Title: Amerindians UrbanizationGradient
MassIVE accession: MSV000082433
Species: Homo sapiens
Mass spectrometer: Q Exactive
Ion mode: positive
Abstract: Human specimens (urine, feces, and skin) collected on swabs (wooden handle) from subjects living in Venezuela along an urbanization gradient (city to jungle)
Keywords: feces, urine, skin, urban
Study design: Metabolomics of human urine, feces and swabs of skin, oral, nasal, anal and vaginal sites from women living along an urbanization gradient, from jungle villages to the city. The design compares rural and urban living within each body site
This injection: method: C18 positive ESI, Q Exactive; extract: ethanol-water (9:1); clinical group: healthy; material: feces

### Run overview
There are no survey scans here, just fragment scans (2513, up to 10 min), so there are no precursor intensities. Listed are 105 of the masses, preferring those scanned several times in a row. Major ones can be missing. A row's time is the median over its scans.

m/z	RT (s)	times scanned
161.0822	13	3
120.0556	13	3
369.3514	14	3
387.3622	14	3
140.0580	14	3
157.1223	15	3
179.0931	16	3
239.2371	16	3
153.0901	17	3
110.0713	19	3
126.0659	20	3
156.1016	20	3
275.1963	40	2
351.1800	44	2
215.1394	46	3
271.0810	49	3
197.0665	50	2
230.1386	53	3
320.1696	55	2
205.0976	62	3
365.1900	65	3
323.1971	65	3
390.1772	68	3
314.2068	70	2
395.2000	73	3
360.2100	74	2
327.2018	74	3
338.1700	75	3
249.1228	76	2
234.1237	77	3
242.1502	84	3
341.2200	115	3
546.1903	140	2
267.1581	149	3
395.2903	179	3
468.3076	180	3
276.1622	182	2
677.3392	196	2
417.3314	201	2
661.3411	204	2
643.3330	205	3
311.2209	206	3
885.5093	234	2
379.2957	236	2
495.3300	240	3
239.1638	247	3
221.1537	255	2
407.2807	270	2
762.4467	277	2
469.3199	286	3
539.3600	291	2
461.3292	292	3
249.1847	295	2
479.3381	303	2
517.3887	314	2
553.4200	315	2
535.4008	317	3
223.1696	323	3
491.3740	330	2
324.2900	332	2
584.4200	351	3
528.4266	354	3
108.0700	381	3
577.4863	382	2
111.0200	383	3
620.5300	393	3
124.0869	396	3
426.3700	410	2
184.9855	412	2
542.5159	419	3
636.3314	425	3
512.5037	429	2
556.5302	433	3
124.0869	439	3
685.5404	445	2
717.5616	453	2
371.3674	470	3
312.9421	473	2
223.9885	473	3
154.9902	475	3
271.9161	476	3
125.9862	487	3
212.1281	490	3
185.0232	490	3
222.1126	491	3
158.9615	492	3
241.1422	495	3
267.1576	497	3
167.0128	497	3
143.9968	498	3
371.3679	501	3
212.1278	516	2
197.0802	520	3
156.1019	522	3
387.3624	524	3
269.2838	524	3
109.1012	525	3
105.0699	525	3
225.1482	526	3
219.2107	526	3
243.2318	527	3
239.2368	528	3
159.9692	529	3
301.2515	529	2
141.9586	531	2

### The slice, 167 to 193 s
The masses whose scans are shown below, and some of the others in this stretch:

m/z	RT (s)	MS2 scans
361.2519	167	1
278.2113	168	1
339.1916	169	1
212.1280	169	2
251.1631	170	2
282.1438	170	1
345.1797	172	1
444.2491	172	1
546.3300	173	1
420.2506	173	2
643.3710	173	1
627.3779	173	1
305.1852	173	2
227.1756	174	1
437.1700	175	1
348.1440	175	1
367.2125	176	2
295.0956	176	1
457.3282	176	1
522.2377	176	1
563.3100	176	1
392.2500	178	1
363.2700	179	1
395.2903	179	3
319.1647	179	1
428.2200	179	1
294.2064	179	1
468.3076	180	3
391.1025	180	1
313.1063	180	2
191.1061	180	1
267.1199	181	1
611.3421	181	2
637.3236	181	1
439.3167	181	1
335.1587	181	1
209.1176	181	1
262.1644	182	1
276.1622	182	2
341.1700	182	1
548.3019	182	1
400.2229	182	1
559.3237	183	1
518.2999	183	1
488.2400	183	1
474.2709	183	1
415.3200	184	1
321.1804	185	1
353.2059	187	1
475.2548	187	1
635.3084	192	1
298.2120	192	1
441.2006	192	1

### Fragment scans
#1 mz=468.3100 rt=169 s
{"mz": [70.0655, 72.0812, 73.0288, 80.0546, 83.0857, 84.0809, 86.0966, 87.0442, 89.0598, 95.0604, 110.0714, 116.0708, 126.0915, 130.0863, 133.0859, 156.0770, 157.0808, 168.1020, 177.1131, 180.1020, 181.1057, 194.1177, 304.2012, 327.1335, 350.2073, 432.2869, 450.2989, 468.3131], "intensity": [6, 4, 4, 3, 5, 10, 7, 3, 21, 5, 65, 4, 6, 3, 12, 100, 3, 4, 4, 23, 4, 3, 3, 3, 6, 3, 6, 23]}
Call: Fragments with one fitting formula: 89.0598 C4H9O2+, 86.0966 C5H12N+, 84.0809 C5H10N+, 83.0857 C6H11+, 70.0655 C4H8N+. Commonly read as 89.0598 (polyethylene glycol unit), though other structures fit.

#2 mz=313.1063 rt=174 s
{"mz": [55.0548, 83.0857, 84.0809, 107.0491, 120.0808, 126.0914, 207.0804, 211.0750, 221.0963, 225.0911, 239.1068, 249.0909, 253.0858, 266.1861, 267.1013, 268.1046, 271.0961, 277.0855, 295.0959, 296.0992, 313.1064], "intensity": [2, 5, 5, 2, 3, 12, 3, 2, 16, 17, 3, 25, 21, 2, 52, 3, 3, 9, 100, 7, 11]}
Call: Ion C18H17O5+, likely [M+H]+ of C18H16O5; structure open. Estimated probability 0.89.
Peaks:
- m/z 83.0857 C6H11+
- m/z 221.0963 C16H13O+ loss of C2H4O4
- m/z 225.0911 C15H13O2+ loss of C3H4O3
- m/z 249.0909 C17H13O2+ loss of CH2O2 + H2O
- m/z 253.0858 C16H13O3+ loss of C2H4O2
- m/z 267.1013 C17H15O3+ loss of CH2O2
- m/z 277.0855 C18H13O3+ loss of 2 H2O
- m/z 295.0959 C18H15O4+ loss of H2O
- m/z 313.1064 precursor

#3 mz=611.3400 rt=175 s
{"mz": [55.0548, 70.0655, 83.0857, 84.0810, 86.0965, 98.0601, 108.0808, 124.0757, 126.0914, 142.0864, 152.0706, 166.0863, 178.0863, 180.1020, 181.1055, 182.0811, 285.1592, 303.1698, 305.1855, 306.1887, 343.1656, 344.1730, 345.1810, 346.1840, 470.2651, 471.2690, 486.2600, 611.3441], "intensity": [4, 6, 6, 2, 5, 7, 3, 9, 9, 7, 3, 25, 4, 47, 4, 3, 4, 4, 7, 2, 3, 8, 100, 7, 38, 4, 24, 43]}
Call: Ion C33H47N4O7+, likely [M+H]+ of C33H46N4O7; structure open. Estimated probability 0.86. Likely class: Tetrapyrroles and derivatives.
Peaks:
- m/z 70.0655 C4H8N+
- m/z 83.0857 C6H11+
- m/z 86.0965 C5H12N+
- m/z 98.0601 C5H8NO+
- m/z 124.0757 C7H10NO+
- m/z 126.0914 C7H12NO+
- m/z 142.0864 C7H12NO2+
- m/z 166.0863 C9H12NO2+
- m/z 180.1020 C10H14NO2+
- m/z 305.1855 C17H25N2O3+
- m/z 345.1810 C19H25N2O4+
- m/z 470.2651 C26H36N3O5+ loss of C7H11NO2
- m/z 486.2600 C26H36N3O6+ loss of C7H11NO
- m/z 611.3441 precursor
Ranked candidates for C33H46N4O7 [M+H]+:
- CCC1C(C=C2NC(Cc3[nH]c(CC4NC(=O)C(C(C)O)=C4C)c(C)c3CCC(=O)O)=C(CCC(=O)O)C2C)NC(=O)C1C 0.09
- CCC1C(CC2=NC(Cc3[nH]c(CC4NC(=O)C(CCO)=C4C)c(C)c3CCC(=O)O)C(CCC(=O)O)=C2C)NC(=O)C1C (in silico) 0.07
- CCC1=C(C)C(Cc2[nH]c(Cc3[nH]c(CC4NC(=O)C(C)C4CCO)c(C)c3CCC(=O)O)c(CCC(=O)O)c2C)NC1=O (in silico) 0.04
- none of these 0.80

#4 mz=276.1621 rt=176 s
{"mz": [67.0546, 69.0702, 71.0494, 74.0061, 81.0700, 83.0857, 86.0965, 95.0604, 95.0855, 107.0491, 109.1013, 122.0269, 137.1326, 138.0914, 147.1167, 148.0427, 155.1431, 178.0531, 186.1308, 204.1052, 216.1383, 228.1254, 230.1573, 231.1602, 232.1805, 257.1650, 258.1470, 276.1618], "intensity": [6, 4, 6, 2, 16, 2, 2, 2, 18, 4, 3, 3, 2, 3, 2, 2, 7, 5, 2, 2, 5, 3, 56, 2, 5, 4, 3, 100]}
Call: Ranked ion formulas (unconfirmed): C13H26NO3S+, score 0.87. If right, neutral C13H25NO3S, [M+H]+. If C13H26NO3S+: peaks explained: 230.1573 C12H24NOS+, 178.0531 C6H12NO3S+, 155.1431 C10H19O+, 148.0427 C5H10NO2S+, 138.0914 C8H12NO+, 137.1326 C10H17+, 122.0269 C3H8NO2S+, 109.1013 C8H13+, 107.0491 C7H7O+, 95.0855 C7H11+, 81.0700 C6H9+, 71.0494 C4H7O+, 69.0702 C5H9+, 67.0546 C5H7+. Losses from the precursor: CH2O2 to 230.1573.

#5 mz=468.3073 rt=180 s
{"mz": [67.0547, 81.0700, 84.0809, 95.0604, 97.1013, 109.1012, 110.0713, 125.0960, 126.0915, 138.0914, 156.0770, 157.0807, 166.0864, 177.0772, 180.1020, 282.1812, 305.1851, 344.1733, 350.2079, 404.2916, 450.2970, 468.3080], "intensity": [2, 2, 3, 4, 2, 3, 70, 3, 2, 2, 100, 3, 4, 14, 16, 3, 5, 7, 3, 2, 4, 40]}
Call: Ion C24H42N3O6+, likely [M+H]+ of C24H41N3O6; structure open. Estimated probability 0.92. Likely class: Carboxylic acids and derivatives.
Peaks:
- m/z 95.0604 C5H7N2+
- m/z 110.0713 C5H8N3+
- m/z 156.0770 C6H10N3O2+
- m/z 166.0864 C9H12NO2+
- m/z 180.1020 C10H14NO2+
- m/z 305.1851 C17H25N2O3+ loss of C7H17NO3
- m/z 468.3080 precursor

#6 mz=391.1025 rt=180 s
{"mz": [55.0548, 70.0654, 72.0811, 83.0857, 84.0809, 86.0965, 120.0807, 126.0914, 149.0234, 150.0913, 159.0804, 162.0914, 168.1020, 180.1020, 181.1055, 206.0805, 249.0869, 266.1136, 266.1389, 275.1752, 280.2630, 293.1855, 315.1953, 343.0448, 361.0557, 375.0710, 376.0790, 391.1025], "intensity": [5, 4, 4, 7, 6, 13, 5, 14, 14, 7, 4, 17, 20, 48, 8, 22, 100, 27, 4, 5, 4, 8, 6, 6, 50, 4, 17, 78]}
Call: Fragments with one fitting formula: 86.0965 C5H12N+, 84.0809 C5H10N+, 83.0857 C6H11+, 55.0548 C4H7+.

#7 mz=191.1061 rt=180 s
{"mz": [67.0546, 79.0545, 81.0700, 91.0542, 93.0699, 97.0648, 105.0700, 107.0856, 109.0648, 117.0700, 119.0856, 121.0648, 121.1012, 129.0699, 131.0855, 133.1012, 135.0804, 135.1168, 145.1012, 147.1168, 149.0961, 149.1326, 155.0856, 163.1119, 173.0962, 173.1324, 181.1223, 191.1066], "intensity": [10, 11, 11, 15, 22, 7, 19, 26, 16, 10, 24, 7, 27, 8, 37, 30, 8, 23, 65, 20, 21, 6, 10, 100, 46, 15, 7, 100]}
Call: Ion formula C12H15O2+; adduct and structure open. Estimated probability 1.00.
Peaks:
- m/z 67.0546 C5H7+ loss of C7H8O2
- m/z 79.0545 C6H7+ loss of C6H8O2
- m/z 81.0700 C6H9+ loss of C6H6O2
- m/z 91.0542 C7H7+ loss of C5H8O2
- m/z 93.0699 C7H9+ loss of C5H6O2
- m/z 97.0648 C6H9O+ loss of C6H6O
- m/z 105.0700 C8H9+ loss of C4H6O2
- m/z 107.0856 C8H11+ loss of C4H4O2
- m/z 109.0648 C7H9O+ loss of C5H6O
- m/z 117.0700 C9H9+ loss of C3H6O2
- m/z 119.0856 C9H11+ loss of C3H4O2
- m/z 121.0648 C8H9O+ loss of C4H6O
- m/z 129.0699 C10H9+ loss of C2H6O2
- m/z 131.0855 C10H11+ loss of C2H4O2
- m/z 135.0804 C9H11O+ loss of C3H4O
- m/z 135.1168 C10H15+ loss of C2O2
- m/z 145.1012 C11H13+ loss of CH2O2
- m/z 147.1168 C11H15+ loss of CO2
- m/z 149.0961 C10H13O+ loss of C2H2O
- m/z 155.0856 C12H11+ loss of 2 H2O
- m/z 163.1119 C11H15O+ loss of CO
- m/z 173.0962 C12H13O+ loss of H2O
- m/z 191.1066 precursor

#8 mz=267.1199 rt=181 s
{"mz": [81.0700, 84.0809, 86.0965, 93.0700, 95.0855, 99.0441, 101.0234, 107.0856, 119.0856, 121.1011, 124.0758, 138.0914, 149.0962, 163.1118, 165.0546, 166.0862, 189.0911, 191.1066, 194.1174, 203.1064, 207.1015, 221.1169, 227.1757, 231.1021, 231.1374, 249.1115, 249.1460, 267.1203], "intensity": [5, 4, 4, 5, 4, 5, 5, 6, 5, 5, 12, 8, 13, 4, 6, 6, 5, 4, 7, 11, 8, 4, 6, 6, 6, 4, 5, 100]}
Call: Fragments with one fitting formula: 107.0856 C8H11+, 101.0234 C4H5O3+, 95.0855 C7H11+, 93.0700 C7H9+, 86.0965 C5H12N+, 84.0809 C5H10N+, 81.0700 C6H9+. Commonly read as 86.0965 (leucine or isoleucine immonium), 84.0809 (lysine or pipecolate immonium), though other structures fit.

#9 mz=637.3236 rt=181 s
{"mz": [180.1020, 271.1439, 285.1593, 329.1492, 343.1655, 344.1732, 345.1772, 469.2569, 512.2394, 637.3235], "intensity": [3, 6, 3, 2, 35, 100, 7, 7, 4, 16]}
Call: Ion C34H45N4O8+, likely [2M+H]+ of C17H22N2O4; structure open. Another ion of the same compound would help confirm this. Estimated probability 0.82.
Peaks:
- m/z 271.1439 C16H19N2O2+
- m/z 343.1655 C19H23N2O4+
- m/z 344.1732 C19H24N2O4+•
- m/z 512.2394 C27H34N3O7+ loss of C7H11NO
- m/z 637.3235 precursor

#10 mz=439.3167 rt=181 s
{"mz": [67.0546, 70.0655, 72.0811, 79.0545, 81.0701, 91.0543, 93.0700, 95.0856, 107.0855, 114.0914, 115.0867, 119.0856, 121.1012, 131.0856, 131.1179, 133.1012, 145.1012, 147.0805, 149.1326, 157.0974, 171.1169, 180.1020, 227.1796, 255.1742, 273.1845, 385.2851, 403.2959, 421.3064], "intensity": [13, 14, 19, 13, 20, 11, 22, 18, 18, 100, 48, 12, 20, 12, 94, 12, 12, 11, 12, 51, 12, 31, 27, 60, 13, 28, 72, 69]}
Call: Ion C24H43N2O5+, likely [M+H]+ of C24H42N2O5; structure open. Estimated probability 0.87.
Peaks:
- m/z 67.0546 C5H7+
- m/z 70.0655 C4H8N+
- m/z 72.0811 C4H10N+
- m/z 79.0545 C6H7+
- m/z 81.0701 C6H9+
- m/z 91.0543 C7H7+
- m/z 93.0700 C7H9+
- m/z 95.0856 C7H11+
- m/z 107.0855 C8H11+
- m/z 114.0914 C6H12NO+
- m/z 115.0867 C5H11N2O+
- m/z 119.0856 C9H11+
- m/z 131.0856 C10H11+
- m/z 131.1179 C6H15N2O+
- m/z 145.1012 C11H13+
- m/z 147.0805 C10H11O+
- m/z 149.1326 C11H17+
- m/z 157.0974 C7H13N2O2+
- m/z 171.1169 C13H15+
- m/z 180.1020 C10H14NO2+
- m/z 227.1796 C17H23+
- m/z 385.2851 C24H37N2O2+ loss of 3 H2O
- m/z 403.2959 C24H39N2O3+ loss of 2 H2O
- m/z 421.3064 C24H41N2O4+ loss of H2O

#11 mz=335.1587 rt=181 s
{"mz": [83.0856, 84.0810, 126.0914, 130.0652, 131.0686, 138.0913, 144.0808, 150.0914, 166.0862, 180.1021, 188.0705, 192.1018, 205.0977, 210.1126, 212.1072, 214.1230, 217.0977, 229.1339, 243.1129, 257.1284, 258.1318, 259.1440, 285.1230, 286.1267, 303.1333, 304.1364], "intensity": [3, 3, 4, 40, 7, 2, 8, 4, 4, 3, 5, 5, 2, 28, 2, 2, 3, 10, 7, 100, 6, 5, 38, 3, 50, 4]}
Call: Ion C17H23N2O5+, likely [M+H]+ of C17H22N2O5; structure open. Estimated probability 0.88.
Peaks:
- m/z 126.0914 C7H12NO+
- m/z 130.0652 C9H8N+
- m/z 144.0808 C10H10N+ loss of C7H13NO5
- m/z 150.0914 C9H12NO+ loss of C8H11NO4
- m/z 188.0705 C11H10NO2+ loss of C6H13NO3
- m/z 192.1018 C11H14NO2+ loss of C6H9NO3
- m/z 210.1126 C11H16NO3+ loss of C6H7NO2
- m/z 229.1339 C14H17N2O+ loss of C3H6O4
- m/z 243.1129 C14H15N2O2+ loss of C3H8O3
- m/z 257.1284 C15H17N2O2+ loss of C2H6O3
- m/z 259.1440 C15H19N2O2+ loss of C2H4O3
- m/z 285.1230 C16H17N2O3+
- m/z 303.1333 C16H19N2O4+ loss of CH4O

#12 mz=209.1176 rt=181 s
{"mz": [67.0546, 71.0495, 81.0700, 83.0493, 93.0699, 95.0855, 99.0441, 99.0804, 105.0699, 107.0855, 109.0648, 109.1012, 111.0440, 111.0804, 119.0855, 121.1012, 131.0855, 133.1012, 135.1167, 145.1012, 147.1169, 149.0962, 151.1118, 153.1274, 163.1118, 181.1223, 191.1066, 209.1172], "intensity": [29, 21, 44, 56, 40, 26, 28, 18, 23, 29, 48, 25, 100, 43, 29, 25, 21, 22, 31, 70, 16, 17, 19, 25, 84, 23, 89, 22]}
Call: Ion formula C12H17O3+; adduct and structure open. Estimated probability 1.00.
Peaks:
- m/z 67.0546 C5H7+ loss of C7H10O3
- m/z 71.0495 C4H7O+ loss of C8H10O2
- m/z 81.0700 C6H9+ loss of C6H8O3
- m/z 83.0493 C5H7O+ loss of C7H10O2
- m/z 93.0699 C7H9+ loss of C5H8O3
- m/z 95.0855 C7H11+ loss of C5H6O3
- m/z 99.0441 C5H7O2+ loss of C7H10O
- m/z 99.0804 C6H11O+ loss of C6H6O2
- m/z 105.0699 C8H9+ loss of C4H8O3
- m/z 107.0855 C8H11+ loss of C4H6O3
- m/z 109.0648 C7H9O+ loss of C5H8O2
- m/z 109.1012 C8H13+ loss of C4H4O3
- m/z 111.0440 C6H7O2+ loss of C6H10O
- m/z 111.0804 C7H11O+ loss of C5H6O2
- m/z 119.0855 C9H11+ loss of C3H6O3
- m/z 131.0855 C10H11+ loss of C2H6O3
- m/z 135.1167 C10H15+ loss of C2H2O3
- m/z 145.1012 C11H13+ loss of CH2O2 + H2O
- m/z 147.1169 C11H15+ loss of CH2O3
- m/z 149.0962 C10H13O+ loss of C2H4O2
- m/z 151.1118 C10H15O+ loss of C2H2O2
- m/z 153.1274 C10H17O+ loss of C2O2
- m/z 163.1118 C11H15O+ loss of CH2O2
- m/z 181.1223 C11H17O2+ loss of CO
- m/z 191.1066 C12H15O2+ loss of H2O
- m/z 209.1172 precursor

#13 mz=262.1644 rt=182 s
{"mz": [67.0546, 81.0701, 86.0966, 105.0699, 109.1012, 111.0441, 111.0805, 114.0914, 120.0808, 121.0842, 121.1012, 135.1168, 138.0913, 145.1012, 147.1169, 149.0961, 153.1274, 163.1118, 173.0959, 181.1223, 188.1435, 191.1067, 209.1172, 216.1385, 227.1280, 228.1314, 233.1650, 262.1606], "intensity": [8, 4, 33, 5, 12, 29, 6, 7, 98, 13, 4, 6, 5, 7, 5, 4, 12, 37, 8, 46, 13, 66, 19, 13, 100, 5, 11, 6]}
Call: Ion formula C12H24NO5+; adduct and structure open. Estimated probability 1.00.
Peaks:
- m/z 67.0546 C5H7+ loss of C7H17NO5
- m/z 81.0701 C6H9+ loss of C6H15NO5
- m/z 105.0699 C8H9+
- m/z 109.1012 C8H13+ loss of C4H11NO5
- m/z 111.0441 C6H7O2+
- m/z 111.0805 C7H11O+ loss of C5H13NO4
- m/z 135.1168 C10H15+
- m/z 145.1012 C11H13+
- m/z 147.1169 C11H15+
- m/z 153.1274 C10H17O+ loss of C2H7NO4
- m/z 163.1118 C11H15O+
- m/z 173.0959 C12H13O+
- m/z 181.1223 C11H17O2+
- m/z 191.1067 C12H15O2+
- m/z 209.1172 C12H17O3+ loss of 2 H2O + NH3
- m/z 227.1280 C12H19O4+ loss of H2O + NH3

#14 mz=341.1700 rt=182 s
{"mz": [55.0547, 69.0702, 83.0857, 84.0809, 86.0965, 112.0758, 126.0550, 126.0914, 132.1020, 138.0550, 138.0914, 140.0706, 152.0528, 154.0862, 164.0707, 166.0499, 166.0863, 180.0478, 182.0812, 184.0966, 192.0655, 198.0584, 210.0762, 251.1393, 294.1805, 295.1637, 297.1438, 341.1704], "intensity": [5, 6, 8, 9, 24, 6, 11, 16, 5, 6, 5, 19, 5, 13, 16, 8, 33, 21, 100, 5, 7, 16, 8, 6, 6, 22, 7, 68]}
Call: Ion formula C16H25N2O6+; adduct and structure open. Estimated probability 0.99. Likely class: Carboxylic acids and derivatives.
Peaks:
- m/z 55.0547 C4H7+
- m/z 69.0702 C5H9+
- m/z 83.0857 C6H11+
- m/z 84.0809 C5H10N+
- m/z 86.0965 C5H12N+
- m/z 112.0758 C6H10NO+
- m/z 126.0550 C6H8NO2+
- m/z 126.0914 C7H12NO+
- m/z 132.1020 C6H14NO2+
- m/z 138.0550 C7H8NO2+
- m/z 138.0914 C8H12NO+
- m/z 140.0706 C7H10NO2+
- m/z 154.0862 C8H12NO2+ loss of C8H13NO4
- m/z 164.0707 C9H10NO2+ loss of C7H15NO4
- m/z 166.0499 C8H8NO3+ loss of C8H17NO3
- m/z 166.0863 C9H12NO2+ loss of C7H13NO4
- m/z 182.0812 C9H12NO3+ loss of C7H13NO3
- m/z 184.0966 C9H14NO3+ loss of C7H11NO3
- m/z 192.0655 C10H10NO3+ loss of C6H15NO3
- m/z 210.0762 C10H12NO4+ loss of C6H13NO2
- m/z 251.1393 C13H19N2O3+ loss of C3H6O3
- m/z 295.1637 C15H23N2O4+ loss of CH2O2
- m/z 297.1438 C14H21N2O5+ loss of C2H4O
- m/z 341.1704 precursor

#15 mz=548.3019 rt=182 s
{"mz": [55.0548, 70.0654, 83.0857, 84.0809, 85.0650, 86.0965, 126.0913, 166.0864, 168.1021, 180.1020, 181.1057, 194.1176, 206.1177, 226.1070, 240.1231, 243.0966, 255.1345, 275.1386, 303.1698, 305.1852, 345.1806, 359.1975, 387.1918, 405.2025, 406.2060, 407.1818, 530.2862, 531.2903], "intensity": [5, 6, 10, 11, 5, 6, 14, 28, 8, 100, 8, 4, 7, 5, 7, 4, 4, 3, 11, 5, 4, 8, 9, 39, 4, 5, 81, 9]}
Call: Fragments with one fitting formula: 86.0965 C5H12N+, 84.0809 C5H10N+, 83.0857 C6H11+, 70.0654 C4H8N+, 55.0548 C4H7+.

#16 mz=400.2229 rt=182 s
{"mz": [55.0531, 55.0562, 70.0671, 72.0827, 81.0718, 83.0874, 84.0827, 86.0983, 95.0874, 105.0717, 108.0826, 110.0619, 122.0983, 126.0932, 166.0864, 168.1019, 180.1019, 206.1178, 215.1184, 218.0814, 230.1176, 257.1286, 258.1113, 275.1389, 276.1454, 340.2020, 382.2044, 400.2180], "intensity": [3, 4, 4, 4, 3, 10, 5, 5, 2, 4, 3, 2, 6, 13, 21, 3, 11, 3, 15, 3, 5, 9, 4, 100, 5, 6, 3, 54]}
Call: Ranked ion formulas (unconfirmed): C22H30N3O4+, score 0.22.

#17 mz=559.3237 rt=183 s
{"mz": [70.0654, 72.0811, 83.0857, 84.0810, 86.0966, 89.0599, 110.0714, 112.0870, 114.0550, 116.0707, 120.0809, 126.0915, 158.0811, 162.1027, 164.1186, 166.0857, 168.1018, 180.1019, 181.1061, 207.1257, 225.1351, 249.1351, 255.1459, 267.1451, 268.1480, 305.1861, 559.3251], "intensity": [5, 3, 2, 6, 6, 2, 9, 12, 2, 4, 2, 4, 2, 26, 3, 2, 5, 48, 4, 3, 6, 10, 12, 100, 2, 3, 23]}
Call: Fragments with one fitting formula: 86.0966 C5H12N+, 84.0810 C5H10N+, 70.0654 C4H8N+.

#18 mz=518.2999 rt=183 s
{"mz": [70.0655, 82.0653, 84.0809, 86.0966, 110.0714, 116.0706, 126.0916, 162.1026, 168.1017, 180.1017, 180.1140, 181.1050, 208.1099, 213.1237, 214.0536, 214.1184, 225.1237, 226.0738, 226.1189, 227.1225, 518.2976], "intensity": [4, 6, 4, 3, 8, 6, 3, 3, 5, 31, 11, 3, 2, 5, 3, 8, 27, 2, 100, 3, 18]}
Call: Fragments with one fitting formula: 116.0706 C5H10NO2+, 82.0653 C5H8N+.

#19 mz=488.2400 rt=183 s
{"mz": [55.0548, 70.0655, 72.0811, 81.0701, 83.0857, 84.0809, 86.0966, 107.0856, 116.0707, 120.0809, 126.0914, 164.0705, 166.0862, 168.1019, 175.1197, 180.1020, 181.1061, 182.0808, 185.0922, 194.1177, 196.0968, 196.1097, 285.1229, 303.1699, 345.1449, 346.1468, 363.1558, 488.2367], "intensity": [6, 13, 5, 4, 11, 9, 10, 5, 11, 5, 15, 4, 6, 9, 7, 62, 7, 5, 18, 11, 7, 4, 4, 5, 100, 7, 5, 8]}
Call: Tentative composition C25H34N3O7+. Estimated probability 0.68.
Peaks:
- m/z 55.0548 C4H7+
- m/z 70.0655 C4H8N+
- m/z 72.0811 C4H10N+
- m/z 83.0857 C6H11+
- m/z 84.0809 C5H10N+
- m/z 86.0966 C5H12N+
- m/z 107.0856 C8H11+
- m/z 116.0707 C5H10NO2+
- m/z 120.0809 C8H10N+
- m/z 126.0914 C7H12NO+
- m/z 166.0862 C9H12NO2+
- m/z 168.1019 C9H14NO2+
- m/z 180.1020 C10H14NO2+
- m/z 182.0808 C9H12NO3+
- m/z 185.0922 C8H13N2O3+
- m/z 194.1177 C11H16NO2+
- m/z 196.0968 C10H14NO3+
- m/z 285.1229 C16H17N2O3+
- m/z 303.1699 C17H23N2O3+ loss of C8H11NO4
- m/z 345.1449 C18H21N2O5+ loss of C7H13NO2
- m/z 363.1558 C18H23N2O6+ loss of C7H11NO
- m/z 488.2367 precursor

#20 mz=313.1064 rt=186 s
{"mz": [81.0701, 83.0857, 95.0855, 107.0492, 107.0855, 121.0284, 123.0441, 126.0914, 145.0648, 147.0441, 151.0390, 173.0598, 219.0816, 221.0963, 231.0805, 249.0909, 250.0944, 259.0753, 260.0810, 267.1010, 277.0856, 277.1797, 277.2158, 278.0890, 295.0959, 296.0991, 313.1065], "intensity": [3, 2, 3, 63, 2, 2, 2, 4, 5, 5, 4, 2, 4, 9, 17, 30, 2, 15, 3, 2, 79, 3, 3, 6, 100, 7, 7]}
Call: Ion C18H17O5+, likely [M+H]+ of C18H16O5; structure open. Estimated probability 0.85.
Peaks:
- m/z 107.0492 C7H7O+
- m/z 145.0648 C10H9O+ loss of C8H8O4
- m/z 147.0441 C9H7O2+ loss of C9H10O3
- m/z 151.0390 C8H7O3+ loss of C10H10O2
- m/z 219.0816 C16H11O+ loss of C2H6O4
- m/z 221.0963 C16H13O+ loss of C2H4O4
- m/z 231.0805 C17H11O+
- m/z 249.0909 C17H13O2+ loss of CH2O2 + H2O
- m/z 259.0753 C18H11O2+ loss of 3 H2O
- m/z 277.0856 C18H13O3+ loss of 2 H2O
- m/z 295.0959 C18H15O4+ loss of H2O
- m/z 313.1065 precursor

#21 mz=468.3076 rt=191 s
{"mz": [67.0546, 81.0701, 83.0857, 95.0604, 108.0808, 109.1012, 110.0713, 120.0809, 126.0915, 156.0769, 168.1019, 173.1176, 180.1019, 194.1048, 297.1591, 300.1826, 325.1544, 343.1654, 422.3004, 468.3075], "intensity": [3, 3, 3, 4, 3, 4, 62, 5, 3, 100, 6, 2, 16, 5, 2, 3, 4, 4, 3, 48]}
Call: Ion C24H42N3O6+, likely [M+H]+ of C24H41N3O6; structure open. Estimated probability 0.92. Likely class: Carboxylic acids and derivatives.
Peaks:
- m/z 110.0713 C5H8N3+
- m/z 120.0809 C8H10N+
- m/z 156.0769 C6H10N3O2+
- m/z 168.1019 C9H14NO2+
- m/z 180.1019 C10H14NO2+
- m/z 468.3075 precursor

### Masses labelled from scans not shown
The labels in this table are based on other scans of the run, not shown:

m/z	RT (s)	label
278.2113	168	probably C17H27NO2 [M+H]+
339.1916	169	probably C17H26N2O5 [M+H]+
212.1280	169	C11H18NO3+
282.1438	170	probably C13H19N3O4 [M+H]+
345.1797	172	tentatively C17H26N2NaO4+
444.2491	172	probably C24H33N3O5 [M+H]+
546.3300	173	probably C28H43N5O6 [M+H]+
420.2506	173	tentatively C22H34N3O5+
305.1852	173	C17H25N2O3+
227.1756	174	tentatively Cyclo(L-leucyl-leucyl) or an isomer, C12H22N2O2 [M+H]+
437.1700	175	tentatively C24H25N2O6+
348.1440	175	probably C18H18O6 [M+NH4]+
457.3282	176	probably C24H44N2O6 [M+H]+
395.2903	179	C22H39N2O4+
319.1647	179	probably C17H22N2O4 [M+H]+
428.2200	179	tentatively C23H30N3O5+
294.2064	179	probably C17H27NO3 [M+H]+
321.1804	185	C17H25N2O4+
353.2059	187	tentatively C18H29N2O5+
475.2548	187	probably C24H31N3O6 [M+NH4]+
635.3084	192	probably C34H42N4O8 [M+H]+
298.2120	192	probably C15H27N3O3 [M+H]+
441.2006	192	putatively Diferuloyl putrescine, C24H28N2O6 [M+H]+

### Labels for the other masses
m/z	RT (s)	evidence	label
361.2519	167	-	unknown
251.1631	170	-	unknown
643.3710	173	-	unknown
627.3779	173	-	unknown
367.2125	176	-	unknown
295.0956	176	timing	probably [M+H-H2O]+ of the molecule that gives 313.1063 (C18H16O5)
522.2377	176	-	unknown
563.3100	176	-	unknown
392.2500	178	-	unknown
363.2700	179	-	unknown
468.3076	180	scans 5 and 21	probably C24H41N3O6 [M+H]+
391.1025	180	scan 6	unknown
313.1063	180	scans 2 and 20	probably C18H16O5 [M+H]+
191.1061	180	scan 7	C12H15O2+
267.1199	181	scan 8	unknown
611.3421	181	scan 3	probably C33H46N4O7 [M+H]+
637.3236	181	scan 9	probably C17H22N2O4 [2M+H]+
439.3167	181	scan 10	probably C24H42N2O5 [M+H]+
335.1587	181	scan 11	probably C17H22N2O5 [M+H]+
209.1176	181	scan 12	C12H17O3+
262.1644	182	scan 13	C12H24NO5+
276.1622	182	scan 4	unknown
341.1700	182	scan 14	C16H25N2O6+
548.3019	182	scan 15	unknown
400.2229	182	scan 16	unknown
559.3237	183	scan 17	unknown
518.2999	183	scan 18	unknown
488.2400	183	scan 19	tentatively C25H34N3O7+
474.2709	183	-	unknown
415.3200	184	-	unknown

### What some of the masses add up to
- At 180 s, 2 masses probably come from one molecule, C18H16O5: 313.1063 [M+H]+ and 295.0956 [M+H-H2O]+.